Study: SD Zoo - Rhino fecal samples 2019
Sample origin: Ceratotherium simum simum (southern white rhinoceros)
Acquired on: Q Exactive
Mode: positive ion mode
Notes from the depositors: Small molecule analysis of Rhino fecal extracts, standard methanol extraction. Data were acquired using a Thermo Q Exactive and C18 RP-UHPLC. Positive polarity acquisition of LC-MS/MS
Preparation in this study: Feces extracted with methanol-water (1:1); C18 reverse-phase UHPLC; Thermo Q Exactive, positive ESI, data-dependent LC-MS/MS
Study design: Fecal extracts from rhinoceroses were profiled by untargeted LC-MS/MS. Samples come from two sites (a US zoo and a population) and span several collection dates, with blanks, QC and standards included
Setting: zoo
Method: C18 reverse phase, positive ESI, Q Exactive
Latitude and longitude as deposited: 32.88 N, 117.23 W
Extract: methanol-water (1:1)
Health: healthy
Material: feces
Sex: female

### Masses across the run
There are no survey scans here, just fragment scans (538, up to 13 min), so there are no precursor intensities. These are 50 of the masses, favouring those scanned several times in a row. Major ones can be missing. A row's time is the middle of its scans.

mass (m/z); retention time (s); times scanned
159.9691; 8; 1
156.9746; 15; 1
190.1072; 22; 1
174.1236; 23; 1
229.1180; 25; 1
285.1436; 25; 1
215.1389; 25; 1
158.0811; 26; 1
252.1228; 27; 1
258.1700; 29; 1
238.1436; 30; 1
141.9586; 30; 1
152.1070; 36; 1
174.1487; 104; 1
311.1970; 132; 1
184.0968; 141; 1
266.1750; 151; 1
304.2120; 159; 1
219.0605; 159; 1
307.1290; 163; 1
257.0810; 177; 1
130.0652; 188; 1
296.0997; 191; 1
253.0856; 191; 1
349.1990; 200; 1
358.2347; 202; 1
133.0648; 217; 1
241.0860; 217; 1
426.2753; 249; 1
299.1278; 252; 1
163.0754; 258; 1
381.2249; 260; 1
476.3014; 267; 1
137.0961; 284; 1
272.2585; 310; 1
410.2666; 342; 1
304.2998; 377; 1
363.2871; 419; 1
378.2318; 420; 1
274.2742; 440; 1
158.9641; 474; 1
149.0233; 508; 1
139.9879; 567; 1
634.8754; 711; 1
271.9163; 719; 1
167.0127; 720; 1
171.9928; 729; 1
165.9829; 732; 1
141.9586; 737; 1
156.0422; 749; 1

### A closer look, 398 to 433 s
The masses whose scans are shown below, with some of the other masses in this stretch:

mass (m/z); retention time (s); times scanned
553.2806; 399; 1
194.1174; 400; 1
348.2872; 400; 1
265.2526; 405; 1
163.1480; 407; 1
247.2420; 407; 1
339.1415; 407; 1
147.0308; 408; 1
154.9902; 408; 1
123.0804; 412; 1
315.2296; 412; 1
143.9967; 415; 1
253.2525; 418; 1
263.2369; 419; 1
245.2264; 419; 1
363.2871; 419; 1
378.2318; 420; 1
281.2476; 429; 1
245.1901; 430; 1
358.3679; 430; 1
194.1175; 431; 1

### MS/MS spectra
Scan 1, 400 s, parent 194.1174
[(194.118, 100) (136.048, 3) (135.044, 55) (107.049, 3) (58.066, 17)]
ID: [M]+ of C11H16NO2; best candidate, uncertain: (4-carboxyphenyl)methyl-trimethylazanium, C[N+](C)(C)Cc1ccc(C(=O)O)cc1.
Assigned peaks: 58.066 C3H8N+ (loss of C8H8O2); 107.049 C7H7O+ (loss of C4H9NO); 135.044 C8H7O2+ (loss of C3H9N); 194.118 C11H16NO2+ (precursor)
Chance of each structure for C11H16NO2 [M]+: (4-carboxyphenyl)methyl-trimethylazanium, C[N+](C)(C)Cc1ccc(C(=O)O)cc1, p=0.58; (3-carboxyphenyl)methyl-trimethylazanium, C[N+](C)(C)Cc1cccc(C(=O)O)c1, p=0.06; something else, p=0.36

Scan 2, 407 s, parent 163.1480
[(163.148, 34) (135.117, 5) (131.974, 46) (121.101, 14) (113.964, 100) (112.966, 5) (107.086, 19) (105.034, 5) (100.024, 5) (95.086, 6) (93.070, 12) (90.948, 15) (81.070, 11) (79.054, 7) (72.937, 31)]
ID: Ion formula C12H19+; adduct and structure open. A better scan would help confirm this. Much of the strong signal is not assigned to this ion.

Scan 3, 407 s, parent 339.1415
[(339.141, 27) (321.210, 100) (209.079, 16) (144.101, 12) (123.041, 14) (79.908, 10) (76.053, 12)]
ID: Ion formula probably C15H24NaO7+. Another ion of the same compound would help confirm this.

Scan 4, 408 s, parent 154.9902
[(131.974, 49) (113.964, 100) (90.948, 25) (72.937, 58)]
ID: Reads as inorganic or metal-containing ion.

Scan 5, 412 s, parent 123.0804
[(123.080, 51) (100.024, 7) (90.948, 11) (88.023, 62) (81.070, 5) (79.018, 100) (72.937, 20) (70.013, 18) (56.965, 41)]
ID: C8H11O+; most likely C8H10O as [M+H]+. No structure assigned. Much of the strong signal is not assigned to this ion.

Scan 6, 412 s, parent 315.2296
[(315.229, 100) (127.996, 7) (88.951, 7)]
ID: Ion formula probably C19H32NaO2+. Another ion of the same compound would help confirm this.

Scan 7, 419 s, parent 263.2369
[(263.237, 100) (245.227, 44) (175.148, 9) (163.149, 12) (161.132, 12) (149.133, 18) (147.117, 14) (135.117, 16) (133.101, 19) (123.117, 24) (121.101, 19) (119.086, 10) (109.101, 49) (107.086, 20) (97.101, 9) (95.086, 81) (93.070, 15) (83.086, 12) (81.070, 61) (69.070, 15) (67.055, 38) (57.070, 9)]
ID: Ion formula C18H31O+; adduct and structure open. Likely class: Fatty Acyls.
Assigned peaks: 57.070 C4H9+; 67.055 C5H7+ (loss of C13H24O); 69.070 C5H9+ (loss of C13H22O); 81.070 C6H9+ (loss of C12H22O); 83.086 C6H11+ (loss of C12H20O); 93.070 C7H9+ (loss of C11H22O); 95.086 C7H11+ (loss of C11H20O); 97.101 C7H13+ (loss of C11H18O); 107.086 C8H11+ (loss of C10H20O); 109.101 C8H13+ (loss of C10H18O); 119.086 C9H11+ (loss of C9H20O); 121.101 C9H13+ (loss of C9H18O); 123.117 C9H15+ (loss of C9H16O); 133.101 C10H13+ (loss of C8H18O); 135.117 C10H15+ (loss of C8H16O); 147.117 C11H15+ (loss of C7H16O); 149.133 C11H17+ (loss of C7H14O); 161.132 C12H17+ (loss of C6H14O); 163.149 C12H19+ (loss of C6H12O); 175.148 C13H19+ (loss of C5H12O); 245.227 C18H29+ (loss of H2O); 263.237 C18H31O+ (precursor)

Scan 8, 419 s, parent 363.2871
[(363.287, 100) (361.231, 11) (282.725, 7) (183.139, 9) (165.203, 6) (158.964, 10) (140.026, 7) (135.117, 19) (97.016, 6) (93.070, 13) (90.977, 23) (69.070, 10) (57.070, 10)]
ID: Ion formula probably C21H40NaO3+. Another ion of the same compound would help confirm this.

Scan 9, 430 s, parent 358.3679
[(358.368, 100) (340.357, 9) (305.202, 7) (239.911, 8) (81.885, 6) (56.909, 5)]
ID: Ion formula C22H48NO2+; adduct and structure open.

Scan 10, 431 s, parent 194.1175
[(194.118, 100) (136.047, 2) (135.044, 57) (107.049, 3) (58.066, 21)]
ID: [M]+ of C11H16NO2; best candidate, uncertain: (4-carboxyphenyl)methyl-trimethylazanium, C[N+](C)(C)Cc1ccc(C(=O)O)cc1.
Assigned peaks: 58.066 C3H8N+ (loss of C8H8O2); 107.049 C7H7O+ (loss of C4H9NO); 135.044 C8H7O2+ (loss of C3H9N); 194.118 C11H16NO2+ (precursor)
Chance of each structure for C11H16NO2 [M]+: (4-carboxyphenyl)methyl-trimethylazanium, C[N+](C)(C)Cc1ccc(C(=O)O)cc1, p=0.58; (3-carboxyphenyl)methyl-trimethylazanium, C[N+](C)(C)Cc1cccc(C(=O)O)c1, p=0.06; something else, p=0.36

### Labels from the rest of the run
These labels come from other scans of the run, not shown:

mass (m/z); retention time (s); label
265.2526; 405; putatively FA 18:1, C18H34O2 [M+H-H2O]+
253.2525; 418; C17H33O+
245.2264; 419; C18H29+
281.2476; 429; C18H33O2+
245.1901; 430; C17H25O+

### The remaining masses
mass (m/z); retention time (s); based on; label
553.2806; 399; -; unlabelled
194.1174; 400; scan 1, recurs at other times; tentatively (4-carboxyphenyl)methyl-trimethylazanium, C11H16NO2 [M]+, usually a lab contaminant (perhaps background, or a peak's tail)
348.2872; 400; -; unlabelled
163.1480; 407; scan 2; probably C12H19+ (the spectrum may be mixed)
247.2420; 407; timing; probably [M+H-2H2O]+ of the molecule that gives 265.2526 (putatively FA 18:1)
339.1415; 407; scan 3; tentatively C15H24NaO7+
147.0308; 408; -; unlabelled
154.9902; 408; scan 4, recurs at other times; probably an inorganic or metal-containing ion (perhaps background, or a peak's tail)
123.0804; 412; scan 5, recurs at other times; probably C8H10O [M+H]+ (the spectrum may be mixed) (perhaps background, or a peak's tail)
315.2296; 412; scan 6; tentatively C19H32NaO2+
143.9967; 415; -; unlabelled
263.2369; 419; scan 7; C18H31O+
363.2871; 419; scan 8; tentatively C21H40NaO3+
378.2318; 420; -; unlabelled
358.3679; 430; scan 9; probably C22H48NO2+
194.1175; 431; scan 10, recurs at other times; tentatively (4-carboxyphenyl)methyl-trimethylazanium, C11H16NO2 [M]+, usually a lab contaminant (perhaps background, or a peak's tail)

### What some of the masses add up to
- At 405 s, 2 masses probably come from one molecule, putatively FA 18:1 (C18H34O2): 265.2526 [M+H-H2O]+ and 247.2420 [M+H-2H2O]+.